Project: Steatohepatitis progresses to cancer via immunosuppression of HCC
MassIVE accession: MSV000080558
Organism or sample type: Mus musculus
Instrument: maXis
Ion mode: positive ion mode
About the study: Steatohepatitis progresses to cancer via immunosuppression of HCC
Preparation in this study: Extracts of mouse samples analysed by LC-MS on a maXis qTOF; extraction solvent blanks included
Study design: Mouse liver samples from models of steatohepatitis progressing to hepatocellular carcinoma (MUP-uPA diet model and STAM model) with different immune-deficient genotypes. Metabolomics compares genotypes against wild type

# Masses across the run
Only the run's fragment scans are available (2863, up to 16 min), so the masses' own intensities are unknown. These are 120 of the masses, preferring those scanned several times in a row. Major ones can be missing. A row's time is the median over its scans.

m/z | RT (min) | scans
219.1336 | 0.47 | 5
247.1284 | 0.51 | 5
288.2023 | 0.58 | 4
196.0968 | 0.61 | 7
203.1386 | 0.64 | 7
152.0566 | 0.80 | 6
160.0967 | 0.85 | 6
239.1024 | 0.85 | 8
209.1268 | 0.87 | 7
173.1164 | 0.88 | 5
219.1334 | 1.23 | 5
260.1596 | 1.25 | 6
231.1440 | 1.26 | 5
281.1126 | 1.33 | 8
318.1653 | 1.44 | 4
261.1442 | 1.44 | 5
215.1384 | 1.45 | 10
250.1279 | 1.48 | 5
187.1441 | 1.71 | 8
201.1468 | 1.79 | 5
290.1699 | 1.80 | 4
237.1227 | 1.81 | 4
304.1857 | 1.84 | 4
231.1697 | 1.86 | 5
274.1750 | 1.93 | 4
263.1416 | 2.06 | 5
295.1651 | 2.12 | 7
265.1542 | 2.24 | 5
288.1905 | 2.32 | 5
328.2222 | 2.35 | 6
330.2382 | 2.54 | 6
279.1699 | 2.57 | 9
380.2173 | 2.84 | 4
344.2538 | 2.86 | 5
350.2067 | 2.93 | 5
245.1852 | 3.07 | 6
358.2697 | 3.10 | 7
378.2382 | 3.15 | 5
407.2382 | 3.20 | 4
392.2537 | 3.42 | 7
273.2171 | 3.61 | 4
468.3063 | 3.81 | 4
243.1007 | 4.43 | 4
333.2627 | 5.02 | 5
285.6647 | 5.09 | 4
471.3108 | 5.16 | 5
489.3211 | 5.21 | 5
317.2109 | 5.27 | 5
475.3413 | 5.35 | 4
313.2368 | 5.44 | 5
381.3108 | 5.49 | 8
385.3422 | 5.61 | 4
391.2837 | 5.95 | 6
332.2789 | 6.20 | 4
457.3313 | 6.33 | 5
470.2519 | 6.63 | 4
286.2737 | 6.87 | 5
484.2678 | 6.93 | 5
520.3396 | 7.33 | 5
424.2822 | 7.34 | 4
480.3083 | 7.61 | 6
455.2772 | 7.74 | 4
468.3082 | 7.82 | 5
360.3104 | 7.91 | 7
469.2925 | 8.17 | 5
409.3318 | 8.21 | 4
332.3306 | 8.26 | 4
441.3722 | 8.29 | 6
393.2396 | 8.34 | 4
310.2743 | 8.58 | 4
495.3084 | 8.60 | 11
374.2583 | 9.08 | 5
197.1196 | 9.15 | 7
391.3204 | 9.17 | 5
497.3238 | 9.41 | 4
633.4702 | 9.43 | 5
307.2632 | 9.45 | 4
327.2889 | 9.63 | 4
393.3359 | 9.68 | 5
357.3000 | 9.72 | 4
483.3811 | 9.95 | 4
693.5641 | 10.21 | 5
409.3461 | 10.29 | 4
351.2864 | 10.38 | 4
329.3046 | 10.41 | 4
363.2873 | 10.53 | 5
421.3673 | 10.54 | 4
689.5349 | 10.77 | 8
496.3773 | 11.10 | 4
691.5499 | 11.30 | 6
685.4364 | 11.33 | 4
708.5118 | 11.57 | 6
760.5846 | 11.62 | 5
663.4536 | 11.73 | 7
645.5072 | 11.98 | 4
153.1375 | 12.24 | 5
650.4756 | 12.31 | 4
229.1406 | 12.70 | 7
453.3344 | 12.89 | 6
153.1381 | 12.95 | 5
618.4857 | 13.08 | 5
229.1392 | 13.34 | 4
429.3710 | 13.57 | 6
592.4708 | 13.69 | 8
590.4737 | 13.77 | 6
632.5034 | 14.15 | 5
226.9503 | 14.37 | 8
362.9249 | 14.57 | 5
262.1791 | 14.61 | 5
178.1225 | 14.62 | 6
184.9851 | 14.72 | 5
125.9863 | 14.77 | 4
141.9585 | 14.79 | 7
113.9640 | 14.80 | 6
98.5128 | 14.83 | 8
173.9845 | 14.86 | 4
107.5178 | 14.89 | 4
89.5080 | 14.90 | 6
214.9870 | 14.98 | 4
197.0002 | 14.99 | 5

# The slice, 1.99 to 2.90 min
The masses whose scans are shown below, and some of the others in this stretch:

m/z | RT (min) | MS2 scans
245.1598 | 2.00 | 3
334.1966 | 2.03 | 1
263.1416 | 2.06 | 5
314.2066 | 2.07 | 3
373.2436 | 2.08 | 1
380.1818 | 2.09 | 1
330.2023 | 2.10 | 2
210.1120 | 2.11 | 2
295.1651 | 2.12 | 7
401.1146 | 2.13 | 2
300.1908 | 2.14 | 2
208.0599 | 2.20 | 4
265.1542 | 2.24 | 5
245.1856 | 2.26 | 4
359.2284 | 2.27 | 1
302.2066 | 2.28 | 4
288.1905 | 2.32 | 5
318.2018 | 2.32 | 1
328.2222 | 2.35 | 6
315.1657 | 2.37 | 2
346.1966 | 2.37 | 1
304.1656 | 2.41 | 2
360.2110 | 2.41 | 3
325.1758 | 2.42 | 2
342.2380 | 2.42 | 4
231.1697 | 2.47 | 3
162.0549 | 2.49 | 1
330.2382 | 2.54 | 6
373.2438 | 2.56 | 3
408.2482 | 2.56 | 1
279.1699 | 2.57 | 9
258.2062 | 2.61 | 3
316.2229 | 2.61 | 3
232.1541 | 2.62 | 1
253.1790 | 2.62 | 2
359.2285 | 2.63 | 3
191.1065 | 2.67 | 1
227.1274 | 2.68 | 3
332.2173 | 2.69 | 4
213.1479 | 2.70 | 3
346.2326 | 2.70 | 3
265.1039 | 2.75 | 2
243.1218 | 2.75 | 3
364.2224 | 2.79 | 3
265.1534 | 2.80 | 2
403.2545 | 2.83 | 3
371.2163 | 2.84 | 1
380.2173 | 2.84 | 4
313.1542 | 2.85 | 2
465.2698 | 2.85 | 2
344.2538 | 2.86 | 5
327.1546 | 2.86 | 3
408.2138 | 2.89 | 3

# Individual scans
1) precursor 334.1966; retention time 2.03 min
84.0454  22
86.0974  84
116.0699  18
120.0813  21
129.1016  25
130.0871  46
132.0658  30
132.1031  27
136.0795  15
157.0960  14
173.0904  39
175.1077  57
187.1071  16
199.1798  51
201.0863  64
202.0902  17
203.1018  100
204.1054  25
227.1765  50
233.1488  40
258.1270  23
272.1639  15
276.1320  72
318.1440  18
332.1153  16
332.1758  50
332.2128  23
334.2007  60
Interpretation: Fragments with one fitting formula: 132.0658 C5H10NO3+, 120.0813 C8H10N+, 116.0699 C5H10NO2+. Commonly read as 120.0813 (phenylalanine immonium), though other structures fit. No confident formula. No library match.

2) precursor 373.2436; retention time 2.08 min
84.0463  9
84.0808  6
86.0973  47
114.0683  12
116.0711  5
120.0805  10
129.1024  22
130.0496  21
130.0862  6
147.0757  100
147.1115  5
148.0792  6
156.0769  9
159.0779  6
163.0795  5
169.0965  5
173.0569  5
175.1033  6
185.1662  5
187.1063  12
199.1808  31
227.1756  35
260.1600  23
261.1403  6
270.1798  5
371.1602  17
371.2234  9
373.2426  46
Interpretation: Likely formula C17H32N4O5 ([M+H]+, ion C17H33N4O5+).
Peak assignments: 84.0808 C5H10N+ | 116.0711 C5H10NO2+ | 120.0805 C8H10N+ | 129.1024 C6H13N2O+ | 130.0496 C5H8NO3+ | 130.0862 C6H12NO2+ | 147.0757 C5H11N2O3+ | 156.0769 C6H10N3O2+ | 169.0965 C8H13N2O2+ | 199.1808 C11H23N2O+ | 227.1756 C12H23N2O2+ | 260.1600 C11H22N3O4+ | 270.1798 C13H24N3O3+ | 373.2426 C17H33N4O5+ precursor

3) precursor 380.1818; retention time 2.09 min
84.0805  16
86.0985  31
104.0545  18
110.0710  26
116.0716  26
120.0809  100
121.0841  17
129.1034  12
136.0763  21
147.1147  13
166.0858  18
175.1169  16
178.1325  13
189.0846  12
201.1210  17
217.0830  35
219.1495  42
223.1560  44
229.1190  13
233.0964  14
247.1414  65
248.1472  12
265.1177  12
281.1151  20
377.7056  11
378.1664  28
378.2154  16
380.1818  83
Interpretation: Fragments with one fitting formula: 120.0809 C8H10N+, 110.0710 C5H8N3+, 84.0805 C5H10N+. Commonly read as 120.0809 (phenylalanine immonium), 110.0710 (histidine immonium), 84.0805 (lysine or pipecolate immonium), though other structures fit. No confident formula. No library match.

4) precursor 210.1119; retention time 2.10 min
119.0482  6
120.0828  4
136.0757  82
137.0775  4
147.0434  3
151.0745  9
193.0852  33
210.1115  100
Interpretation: Level 2: Tyrosine ethyl ester | C11H15NO3 | [M+H]+ | CCOC(=O)C(N)Cc1ccc(O)cc1. Belongs to Organic acids and derivatives / Carboxylic acids and derivatives.
Peak assignments: 119.0482 C8H7O+ (C3H9NO2 lost) | 136.0757 C8H10NO+ tyrosine immonium | 147.0434 C9H7O2+ | 151.0745 C9H11O2+ (C2H5NO lost) | 193.0852 C11H13O3+ (NH3 lost) | 210.1115 C11H16NO3+ precursor

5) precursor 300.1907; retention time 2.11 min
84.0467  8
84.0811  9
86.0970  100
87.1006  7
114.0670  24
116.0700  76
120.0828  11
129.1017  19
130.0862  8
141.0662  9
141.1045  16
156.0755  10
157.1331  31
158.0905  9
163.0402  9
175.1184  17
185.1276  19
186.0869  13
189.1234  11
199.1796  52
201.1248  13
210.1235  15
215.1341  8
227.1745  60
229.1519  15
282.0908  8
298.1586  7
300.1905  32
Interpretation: Likely formula C14H25N3O4 ([M+H]+, ion C14H26N3O4+).
Peak assignments: 84.0811 C5H10N+ | 86.0970 C5H12N+ | 116.0700 C5H10NO2+ | 129.1017 C6H13N2O+ | 130.0862 C6H12NO2+ | 141.0662 C6H9N2O2+ | 156.0755 C6H10N3O2+ | 157.1331 C8H17N2O+ | 185.1276 C9H17N2O2+ | 186.0869 C7H12N3O3+ | 189.1234 C8H17N2O3+ | 199.1796 C11H23N2O+ | 201.1248 C12H15N3+• | 210.1235 C10H16N3O2+ (C4H10O2 lost) | 227.1745 C12H23N2O2+ (C2H3NO2 lost) | 300.1905 C14H26N3O4+ precursor

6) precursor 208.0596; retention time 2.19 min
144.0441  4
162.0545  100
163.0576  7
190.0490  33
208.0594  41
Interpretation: Likely formula C10H9NO4 ([M+H]+, ion C10H10NO4+).
Candidates for C10H9NO4 [M+H]+, with the chance of each: 2-(6-hydroxy-2-oxo-1,3-dihydroindol-3-yl)acetic acid, O=C(O)CC1C(=O)Nc2cc(O)ccc21 8% | 2-(7-hydroxy-2-oxo-1,3-dihydroindol-3-yl)acetic acid, O=C(O)CC1C(=O)Nc2c(O)cccc21 7% | 2-(5-hydroxy-2-oxo-1,3-dihydroindol-3-yl)acetic acid, O=C(O)CC1C(=O)Nc2ccc(O)cc21 (in silico) 5% | something else 80%
Peak assignments: 144.0441 C9H6NO+ (CH2O2 + H2O lost) | 162.0545 C9H8NO2+ (CH2O2 lost) | 190.0490 C10H8NO3+ (H2O lost) | 208.0594 C10H10NO4+ precursor

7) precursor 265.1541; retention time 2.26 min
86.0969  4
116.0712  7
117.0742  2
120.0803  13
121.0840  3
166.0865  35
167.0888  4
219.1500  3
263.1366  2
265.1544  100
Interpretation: Likely formula C14H20N2O3 ([M+H]+, ion C14H21N2O3+). Likely class: Carboxylic acids and derivatives.
Peak assignments: 86.0969 C5H12N+ | 116.0712 C5H10NO2+ | 120.0803 C8H10N+ | 166.0865 C9H12NO2+ (C5H9NO lost) | 265.1544 C14H21N2O3+ precursor

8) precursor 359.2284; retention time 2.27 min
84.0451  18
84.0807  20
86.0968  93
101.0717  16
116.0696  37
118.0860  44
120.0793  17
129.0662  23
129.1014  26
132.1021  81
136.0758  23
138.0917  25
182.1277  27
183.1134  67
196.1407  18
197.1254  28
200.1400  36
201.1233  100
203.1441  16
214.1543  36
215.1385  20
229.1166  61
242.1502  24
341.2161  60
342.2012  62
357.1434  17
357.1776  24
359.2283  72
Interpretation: Likely formula C16H30N4O5 ([M+H]+, ion C16H31N4O5+).
Peak assignments: 84.0451 C4H6NO+ | 84.0807 C5H10N+ | 86.0968 C5H12N+ | 101.0717 C4H9N2O+ | 116.0696 C5H10NO2+ | 118.0860 C5H12NO2+ | 129.0662 C5H9N2O2+ | 129.1014 C6H13N2O+ | 132.1021 C6H14NO2+ | 136.0758 C8H10NO+ | 138.0917 C8H12NO+ | 182.1277 C9H16N3O+ | 183.1134 C9H15N2O2+ | 201.1233 C9H17N2O3+ | 214.1543 C10H20N3O2+ | 215.1385 C10H19N2O3+ | 242.1502 C11H20N3O3+ | 341.2161 C16H29N4O4+ (H2O lost) | 342.2012 C16H28N3O5+ (NH3 lost) | 359.2283 C16H31N4O5+ precursor

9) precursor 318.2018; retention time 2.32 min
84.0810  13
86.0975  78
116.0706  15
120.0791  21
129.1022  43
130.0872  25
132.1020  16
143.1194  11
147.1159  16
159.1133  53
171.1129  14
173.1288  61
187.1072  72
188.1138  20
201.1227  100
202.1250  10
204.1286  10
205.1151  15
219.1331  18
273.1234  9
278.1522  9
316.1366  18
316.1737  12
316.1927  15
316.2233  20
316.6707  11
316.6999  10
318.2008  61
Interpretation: Likely formula C14H27N3O5 ([M+H]+, ion C14H28N3O5+). Likely class: Carboxylic acids and derivatives.
Candidates for C14H27N3O5 [M+H]+, with the chance of each: Ser-Val-Ile, CCC(C)C(NC(=O)C(NC(=O)C(N)CO)C(C)C)C(=O)O 12% | Ser-Val-Leu, CC(C)CC(NC(=O)C(NC(=O)C(N)CO)C(C)C)C(=O)O 6% | something else 82%
Peak assignments: 84.0810 C5H10N+ | 116.0706 C5H10NO2+ | 129.1022 C6H13N2O+ | 132.1020 C6H14NO2+ | 147.1159 C11H15+ | 159.1133 C7H15N2O2+ | 171.1129 C8H15N2O2+ | 173.1288 C8H17N2O2+ | 187.1072 C8H15N2O3+ | 201.1227 C9H17N2O3+ | 219.1331 C9H19N2O4+ (C5H9NO lost) | 318.2008 C14H28N3O5+ precursor

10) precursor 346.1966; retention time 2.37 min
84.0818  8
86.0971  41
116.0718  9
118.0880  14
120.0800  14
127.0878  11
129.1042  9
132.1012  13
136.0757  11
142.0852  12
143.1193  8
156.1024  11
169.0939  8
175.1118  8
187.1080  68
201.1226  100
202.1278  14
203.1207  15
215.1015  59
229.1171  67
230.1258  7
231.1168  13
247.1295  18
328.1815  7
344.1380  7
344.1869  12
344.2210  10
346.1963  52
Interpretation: Likely formula C15H27N3O6 ([M+H]+, ion C15H28N3O6+).
Peak assignments: 86.0971 C5H12N+ | 120.0800 C8H10N+ | 132.1012 C6H14NO2+ | 136.0757 C8H10NO+ | 142.0852 C7H12NO2+ | 156.1024 C8H14NO2+ | 175.1118 C12H15O+ | 187.1080 C8H15N2O3+ | 201.1226 C9H17N2O3+ | 215.1015 C9H15N2O4+ | 229.1171 C10H17N2O4+ | 247.1295 C10H19N2O5+ (C5H9NO lost) | 346.1963 C15H28N3O6+ precursor

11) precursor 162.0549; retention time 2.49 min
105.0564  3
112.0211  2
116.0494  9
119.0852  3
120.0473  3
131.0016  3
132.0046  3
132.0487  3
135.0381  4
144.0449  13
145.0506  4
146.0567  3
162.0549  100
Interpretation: Likely formula C9H7NO2 ([M+H]+, ion C9H8NO2+).

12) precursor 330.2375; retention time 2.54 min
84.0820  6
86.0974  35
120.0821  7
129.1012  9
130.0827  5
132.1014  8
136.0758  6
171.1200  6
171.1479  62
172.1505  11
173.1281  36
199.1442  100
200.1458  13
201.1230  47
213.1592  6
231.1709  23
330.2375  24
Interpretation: Likely formula C16H31N3O4 ([M+H]+, ion C16H32N3O4+).
Candidates for C16H31N3O4 [M+H]+, with the chance of each: Val-Val-Ile, CCC(C)C(NC(=O)C(NC(=O)C(N)C(C)C)C(C)C)C(=O)O 16% | Val-Val-Leu, CC(C)CC(NC(=O)C(NC(=O)C(N)C(C)C)C(C)C)C(=O)O 12% | something else 72%
Peak assignments: 129.1012 C6H13N2O+ | 132.1014 C6H14NO2+ | 136.0758 C8H10NO+ | 171.1479 C9H19N2O+ | 173.1281 C8H17N2O2+ | 199.1442 C10H19N2O2+ | 201.1230 C9H17N2O3+ | 213.1592 C11H21N2O2+ | 231.1709 C11H23N2O3+ (C5H9NO lost) | 330.2375 C16H32N3O4+ precursor

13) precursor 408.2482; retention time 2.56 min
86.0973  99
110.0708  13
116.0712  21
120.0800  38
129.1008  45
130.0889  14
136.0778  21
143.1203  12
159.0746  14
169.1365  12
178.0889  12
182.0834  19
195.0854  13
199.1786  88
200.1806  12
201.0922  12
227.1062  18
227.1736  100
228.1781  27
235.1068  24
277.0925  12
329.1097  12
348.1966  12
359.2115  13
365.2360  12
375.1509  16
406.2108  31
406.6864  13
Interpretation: Ion formula probably C21H34N3O5+.

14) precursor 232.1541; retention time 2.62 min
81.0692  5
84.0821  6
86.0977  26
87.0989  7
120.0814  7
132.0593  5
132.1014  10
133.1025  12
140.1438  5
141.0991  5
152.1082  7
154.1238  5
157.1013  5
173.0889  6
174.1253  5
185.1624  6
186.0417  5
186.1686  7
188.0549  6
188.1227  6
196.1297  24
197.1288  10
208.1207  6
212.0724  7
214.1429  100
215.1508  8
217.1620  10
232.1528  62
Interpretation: The ion is C11H22NO4+.
Peak assignments: 81.0692 C6H9+ | 120.0814 C8H10N+ | 132.1014 C6H14NO2+ | 140.1438 C9H18N+ (C2H4O4 lost) | 214.1429 C11H20NO3+ (H2O lost) | 232.1528 C11H22NO4+ precursor

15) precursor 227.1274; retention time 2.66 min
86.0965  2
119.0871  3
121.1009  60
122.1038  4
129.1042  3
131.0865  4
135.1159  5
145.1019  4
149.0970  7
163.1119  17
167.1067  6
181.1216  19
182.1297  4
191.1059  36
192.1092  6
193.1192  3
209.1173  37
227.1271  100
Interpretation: The ion is C12H19O4+.
Peak assignments: 121.1009 C9H13+ | 135.1159 C10H15+ (C2H4O4 lost) | 145.1019 C11H13+ | 163.1119 C11H15O+ (CH2O2 + H2O lost) | 167.1067 C10H15O2+ (C2H4O2 lost) | 181.1216 C11H17O2+ (CH2O2 lost) | 191.1059 C12H15O2+ (2 H2O lost) | 209.1173 C12H17O3+ (H2O lost) | 227.1271 C12H19O4+ precursor

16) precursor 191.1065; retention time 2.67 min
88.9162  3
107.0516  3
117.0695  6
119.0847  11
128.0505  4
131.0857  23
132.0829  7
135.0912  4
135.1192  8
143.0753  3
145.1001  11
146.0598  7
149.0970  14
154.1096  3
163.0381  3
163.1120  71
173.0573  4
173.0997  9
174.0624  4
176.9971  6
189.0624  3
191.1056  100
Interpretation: Likely formula C12H14O2 ([M+H]+, ion C12H15O2+). This scan alone may not settle the call.
Candidates for C12H14O2 [M+H]+, with the chance of each: Ligustilide, CCCC=C1OC(=O)C2=C1CCC=C2 44% | 2,3-dimethylidenespiro[4.5]decane-6,10-dione, C=C1CC2(CC1=C)C(=O)CCCC2=O 6% | CC12CCC(=O)C=C1CCC=C2C=O 5% | something else 45%
Peak assignments: 117.0695 C9H9+ (C3H6O2 lost) | 119.0847 C9H11+ (C3H4O2 lost) | 131.0857 C10H11+ (C2H4O2 lost) | 145.1001 C11H13+ (CH2O2 lost) | 163.1120 C11H15O+ (CO lost) | 191.1056 C12H15O2+ precursor

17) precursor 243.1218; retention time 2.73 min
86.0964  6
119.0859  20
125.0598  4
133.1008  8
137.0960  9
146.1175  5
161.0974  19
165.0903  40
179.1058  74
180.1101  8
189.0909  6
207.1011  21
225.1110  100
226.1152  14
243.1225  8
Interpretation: Likely formula C12H18O5 ([M+H]+, ion C12H19O5+).
Candidates for C12H18O5 [M+H]+, with the chance of each: O=C(O)CCC12CCCCC1(O)OC(=O)CC2 10% | O=C(O)CCC1(CCC(=O)O)CCCCC1=O 9% | O=C(O)CCCCC1C(=O)CCC1CC(=O)O (in silico) 7% | CC1CCC(CC(=O)O)C(CCC(=O)O)C1=O 5% | 3-[3-(2-carboxyethyl)-2-oxocyclohexyl]propanoic acid, O=C(O)CCC1CCCC(CCC(=O)O)C1=O 4% | something else 65%
Peak assignments: 119.0859 C9H11+ | 125.0598 C7H9O2+ | 133.1008 C10H13+ | 137.0960 C9H13O+ | 165.0903 C10H13O2+ (C2H6O3 lost) | 179.1058 C11H15O2+ (CH2O2 + H2O lost) | 189.0909 C12H13O2+ (3 H2O lost) | 207.1011 C12H15O3+ (2 H2O lost) | 225.1110 C12H17O4+ (H2O lost) | 243.1225 C12H19O5+ precursor

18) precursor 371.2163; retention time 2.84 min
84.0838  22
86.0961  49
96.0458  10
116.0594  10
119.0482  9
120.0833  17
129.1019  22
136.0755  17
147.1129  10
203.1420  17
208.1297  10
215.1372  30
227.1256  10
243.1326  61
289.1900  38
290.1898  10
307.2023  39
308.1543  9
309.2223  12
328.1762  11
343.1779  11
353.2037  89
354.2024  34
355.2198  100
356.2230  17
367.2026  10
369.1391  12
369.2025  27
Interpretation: Fragments with one fitting formula: 147.1129 C6H15N2O2+, 136.0755 C8H10NO+, 129.1019 C6H13N2O+, 86.0961 C5H12N+. Commonly read as 136.0755 (tyrosine immonium), 86.0961 (leucine or isoleucine immonium), though other structures fit. No confident formula. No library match.

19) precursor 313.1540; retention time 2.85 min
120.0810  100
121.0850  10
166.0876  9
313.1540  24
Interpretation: [M+H]+ of C18H20N2O3: Phe-Phe, NC(Cc1ccccc1)C(=O)NC(Cc1ccccc1)C(=O)O, or an isomer much like it. Likely class: Carboxylic acids and derivatives.
Peak assignments: 120.0810 C8H10N+ | 313.1540 C18H21N2O3+ precursor

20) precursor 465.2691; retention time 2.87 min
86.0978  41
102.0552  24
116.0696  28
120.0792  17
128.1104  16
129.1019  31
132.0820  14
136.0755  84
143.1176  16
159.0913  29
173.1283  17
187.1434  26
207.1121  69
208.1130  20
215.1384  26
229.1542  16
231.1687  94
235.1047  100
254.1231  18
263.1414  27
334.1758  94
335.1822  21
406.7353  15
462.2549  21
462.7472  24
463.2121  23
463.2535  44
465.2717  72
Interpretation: Likely formula C23H36N4O6 ([M+H]+, ion C23H37N4O6+).
Peak assignments: 102.0552 C4H8NO2+ | 116.0696 C5H10NO2+ | 129.1019 C6H13N2O+ | 136.0755 C8H10NO+ | 143.1176 C7H15N2O+ | 159.0913 C10H11N2+ | 173.1283 C8H17N2O2+ | 187.1434 C9H19N2O2+ | 207.1121 C11H15N2O2+ | 215.1384 C10H19N2O3+ | 229.1542 C11H21N2O3+ | 334.1758 C17H24N3O4+ | 335.1822 C17H25N3O4+• | 465.2717 C23H37N4O6+ precursor

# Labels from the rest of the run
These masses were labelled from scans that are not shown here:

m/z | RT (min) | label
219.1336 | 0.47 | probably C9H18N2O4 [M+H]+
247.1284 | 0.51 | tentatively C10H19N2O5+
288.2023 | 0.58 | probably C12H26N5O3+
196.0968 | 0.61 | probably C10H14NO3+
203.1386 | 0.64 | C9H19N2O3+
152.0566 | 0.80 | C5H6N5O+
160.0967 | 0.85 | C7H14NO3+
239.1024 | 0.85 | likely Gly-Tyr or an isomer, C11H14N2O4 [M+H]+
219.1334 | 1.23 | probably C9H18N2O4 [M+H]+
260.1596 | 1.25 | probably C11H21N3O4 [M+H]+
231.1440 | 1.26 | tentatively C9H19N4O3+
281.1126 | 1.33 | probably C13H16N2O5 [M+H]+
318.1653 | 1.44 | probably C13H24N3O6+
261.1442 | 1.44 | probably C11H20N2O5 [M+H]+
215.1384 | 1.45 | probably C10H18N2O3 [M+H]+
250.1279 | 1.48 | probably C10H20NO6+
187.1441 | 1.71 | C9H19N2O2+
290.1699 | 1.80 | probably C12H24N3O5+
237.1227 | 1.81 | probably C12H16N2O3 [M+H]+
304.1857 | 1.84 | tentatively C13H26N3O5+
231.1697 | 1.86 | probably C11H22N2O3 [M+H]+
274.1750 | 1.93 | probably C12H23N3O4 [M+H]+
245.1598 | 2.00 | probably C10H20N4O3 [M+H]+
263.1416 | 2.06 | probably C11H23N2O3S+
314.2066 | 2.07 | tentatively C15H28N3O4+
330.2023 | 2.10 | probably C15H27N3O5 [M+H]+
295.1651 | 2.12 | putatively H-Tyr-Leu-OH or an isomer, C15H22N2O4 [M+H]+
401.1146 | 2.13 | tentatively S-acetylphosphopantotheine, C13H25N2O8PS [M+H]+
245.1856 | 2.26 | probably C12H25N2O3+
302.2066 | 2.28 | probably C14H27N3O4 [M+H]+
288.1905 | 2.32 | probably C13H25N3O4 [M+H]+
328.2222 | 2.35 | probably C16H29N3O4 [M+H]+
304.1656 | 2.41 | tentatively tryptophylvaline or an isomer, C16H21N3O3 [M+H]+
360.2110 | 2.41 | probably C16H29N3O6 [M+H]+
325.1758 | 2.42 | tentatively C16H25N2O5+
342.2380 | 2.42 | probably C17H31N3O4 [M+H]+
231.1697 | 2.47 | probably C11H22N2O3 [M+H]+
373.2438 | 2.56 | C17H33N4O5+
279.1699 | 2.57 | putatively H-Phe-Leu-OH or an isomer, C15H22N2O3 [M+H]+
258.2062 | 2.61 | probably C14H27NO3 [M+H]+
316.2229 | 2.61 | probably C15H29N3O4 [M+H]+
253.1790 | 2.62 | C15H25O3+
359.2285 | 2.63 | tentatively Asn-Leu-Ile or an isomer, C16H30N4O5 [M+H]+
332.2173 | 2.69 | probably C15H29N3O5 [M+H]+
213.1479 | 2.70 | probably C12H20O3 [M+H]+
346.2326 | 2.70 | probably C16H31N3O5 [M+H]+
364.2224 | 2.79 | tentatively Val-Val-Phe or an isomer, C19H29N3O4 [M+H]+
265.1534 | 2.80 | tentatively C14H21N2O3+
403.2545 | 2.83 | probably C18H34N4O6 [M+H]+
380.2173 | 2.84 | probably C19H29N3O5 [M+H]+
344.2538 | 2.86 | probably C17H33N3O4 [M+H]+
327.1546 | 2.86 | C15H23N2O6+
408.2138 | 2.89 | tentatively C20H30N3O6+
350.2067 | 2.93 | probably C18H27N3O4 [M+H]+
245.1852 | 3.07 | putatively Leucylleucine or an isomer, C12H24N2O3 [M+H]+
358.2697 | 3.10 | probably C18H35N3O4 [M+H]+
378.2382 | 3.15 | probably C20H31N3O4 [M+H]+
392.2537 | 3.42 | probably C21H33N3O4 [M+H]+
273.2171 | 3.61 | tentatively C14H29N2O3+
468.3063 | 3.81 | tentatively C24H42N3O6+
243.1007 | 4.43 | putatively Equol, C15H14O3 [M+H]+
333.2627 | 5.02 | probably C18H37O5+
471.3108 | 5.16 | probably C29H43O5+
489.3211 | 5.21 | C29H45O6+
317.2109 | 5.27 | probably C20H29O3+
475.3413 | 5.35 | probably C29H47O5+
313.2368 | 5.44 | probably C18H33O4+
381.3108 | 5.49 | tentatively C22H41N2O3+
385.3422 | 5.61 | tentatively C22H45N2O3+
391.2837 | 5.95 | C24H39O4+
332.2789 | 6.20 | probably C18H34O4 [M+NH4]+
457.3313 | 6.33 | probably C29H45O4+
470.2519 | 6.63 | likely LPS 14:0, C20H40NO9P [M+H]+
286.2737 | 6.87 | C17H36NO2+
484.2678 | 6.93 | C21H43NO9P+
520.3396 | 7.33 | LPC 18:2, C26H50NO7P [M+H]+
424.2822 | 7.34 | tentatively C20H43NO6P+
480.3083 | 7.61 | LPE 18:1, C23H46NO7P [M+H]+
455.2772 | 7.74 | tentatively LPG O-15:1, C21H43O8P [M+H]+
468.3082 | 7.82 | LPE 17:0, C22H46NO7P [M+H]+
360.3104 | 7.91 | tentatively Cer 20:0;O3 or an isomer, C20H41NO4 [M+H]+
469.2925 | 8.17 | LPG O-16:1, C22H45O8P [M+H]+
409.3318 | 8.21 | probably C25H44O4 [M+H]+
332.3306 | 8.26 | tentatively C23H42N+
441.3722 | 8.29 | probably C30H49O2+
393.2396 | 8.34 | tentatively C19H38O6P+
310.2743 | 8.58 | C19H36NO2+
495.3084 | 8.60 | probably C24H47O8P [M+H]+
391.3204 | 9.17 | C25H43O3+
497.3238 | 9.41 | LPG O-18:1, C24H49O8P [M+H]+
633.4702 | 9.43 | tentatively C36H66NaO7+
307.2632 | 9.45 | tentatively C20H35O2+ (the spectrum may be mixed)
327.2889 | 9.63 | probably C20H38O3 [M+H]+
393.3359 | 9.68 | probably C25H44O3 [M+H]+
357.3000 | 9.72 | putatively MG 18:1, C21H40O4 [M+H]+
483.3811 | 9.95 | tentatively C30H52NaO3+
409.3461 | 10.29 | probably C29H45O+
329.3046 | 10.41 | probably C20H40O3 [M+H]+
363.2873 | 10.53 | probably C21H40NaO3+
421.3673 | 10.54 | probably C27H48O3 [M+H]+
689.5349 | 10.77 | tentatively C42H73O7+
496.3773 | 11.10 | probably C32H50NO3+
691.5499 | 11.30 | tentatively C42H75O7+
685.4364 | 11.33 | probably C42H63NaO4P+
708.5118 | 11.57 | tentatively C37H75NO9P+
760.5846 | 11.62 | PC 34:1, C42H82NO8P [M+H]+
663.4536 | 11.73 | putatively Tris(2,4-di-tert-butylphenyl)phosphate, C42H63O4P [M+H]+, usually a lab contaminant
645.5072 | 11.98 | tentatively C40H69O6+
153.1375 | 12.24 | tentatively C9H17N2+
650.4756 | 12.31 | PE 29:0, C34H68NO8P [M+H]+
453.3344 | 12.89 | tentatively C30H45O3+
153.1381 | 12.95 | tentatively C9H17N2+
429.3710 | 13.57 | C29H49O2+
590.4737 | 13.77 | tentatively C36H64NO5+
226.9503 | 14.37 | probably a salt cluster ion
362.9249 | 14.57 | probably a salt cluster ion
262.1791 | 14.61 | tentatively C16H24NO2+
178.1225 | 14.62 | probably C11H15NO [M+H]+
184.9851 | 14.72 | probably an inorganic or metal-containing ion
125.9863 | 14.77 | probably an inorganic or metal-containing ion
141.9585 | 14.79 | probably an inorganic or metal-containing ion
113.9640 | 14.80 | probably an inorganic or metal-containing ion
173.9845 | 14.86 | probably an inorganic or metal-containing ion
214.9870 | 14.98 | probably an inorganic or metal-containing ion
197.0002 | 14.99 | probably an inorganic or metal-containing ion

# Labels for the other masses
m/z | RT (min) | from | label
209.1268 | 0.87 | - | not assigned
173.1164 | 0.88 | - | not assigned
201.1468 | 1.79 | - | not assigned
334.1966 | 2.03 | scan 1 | not assigned
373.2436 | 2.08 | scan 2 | probably C17H32N4O5 [M+H]+
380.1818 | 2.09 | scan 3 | not assigned
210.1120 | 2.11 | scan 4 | putatively Tyrosine ethyl ester, C11H15NO3 [M+H]+
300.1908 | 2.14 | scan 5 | probably C14H25N3O4 [M+H]+
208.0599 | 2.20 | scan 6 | probably C10H9NO4 [M+H]+
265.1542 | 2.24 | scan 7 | probably C14H20N2O3 [M+H]+
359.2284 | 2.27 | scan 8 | probably C16H30N4O5 [M+H]+
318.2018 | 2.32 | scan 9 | probably C14H27N3O5 [M+H]+
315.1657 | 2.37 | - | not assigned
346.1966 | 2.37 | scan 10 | probably C15H27N3O6 [M+H]+
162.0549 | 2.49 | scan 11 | probably C9H7NO2 [M+H]+
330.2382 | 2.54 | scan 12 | probably C16H31N3O4 [M+H]+
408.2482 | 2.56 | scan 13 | tentatively C21H34N3O5+
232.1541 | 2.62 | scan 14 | C11H22NO4+
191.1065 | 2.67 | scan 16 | probably C12H14O2 [M+H]+
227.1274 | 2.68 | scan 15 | C12H19O4+
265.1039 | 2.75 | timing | probably [M+Na]+ of the molecule that gives 243.1218 (C12H18O5)
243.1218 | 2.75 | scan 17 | probably C12H18O5 [M+H]+
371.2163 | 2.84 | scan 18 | not assigned
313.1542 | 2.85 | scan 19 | Phe-Phe or an isomer, C18H20N2O3 [M+H]+
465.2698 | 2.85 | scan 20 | probably C23H36N4O6 [M+H]+
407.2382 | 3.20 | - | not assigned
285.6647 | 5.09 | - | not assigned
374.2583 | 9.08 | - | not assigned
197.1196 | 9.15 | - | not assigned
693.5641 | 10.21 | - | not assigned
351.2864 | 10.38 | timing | probably [M+Na]+ of the molecule that gives 329.3046 (C20H40O3)
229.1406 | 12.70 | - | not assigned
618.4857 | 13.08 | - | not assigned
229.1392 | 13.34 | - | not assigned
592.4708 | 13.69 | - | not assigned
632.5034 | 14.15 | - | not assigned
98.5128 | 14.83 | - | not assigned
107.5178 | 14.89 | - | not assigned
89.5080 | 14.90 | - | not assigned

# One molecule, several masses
- At 2.75 min, 2 masses probably come from one molecule, C12H18O5: 243.1218 [M+H]+ and 265.1039 [M+Na]+.
- At 10.41 min, 2 masses probably come from one molecule, C20H40O3: 329.3046 [M+H]+ and 351.2864 [M+Na]+.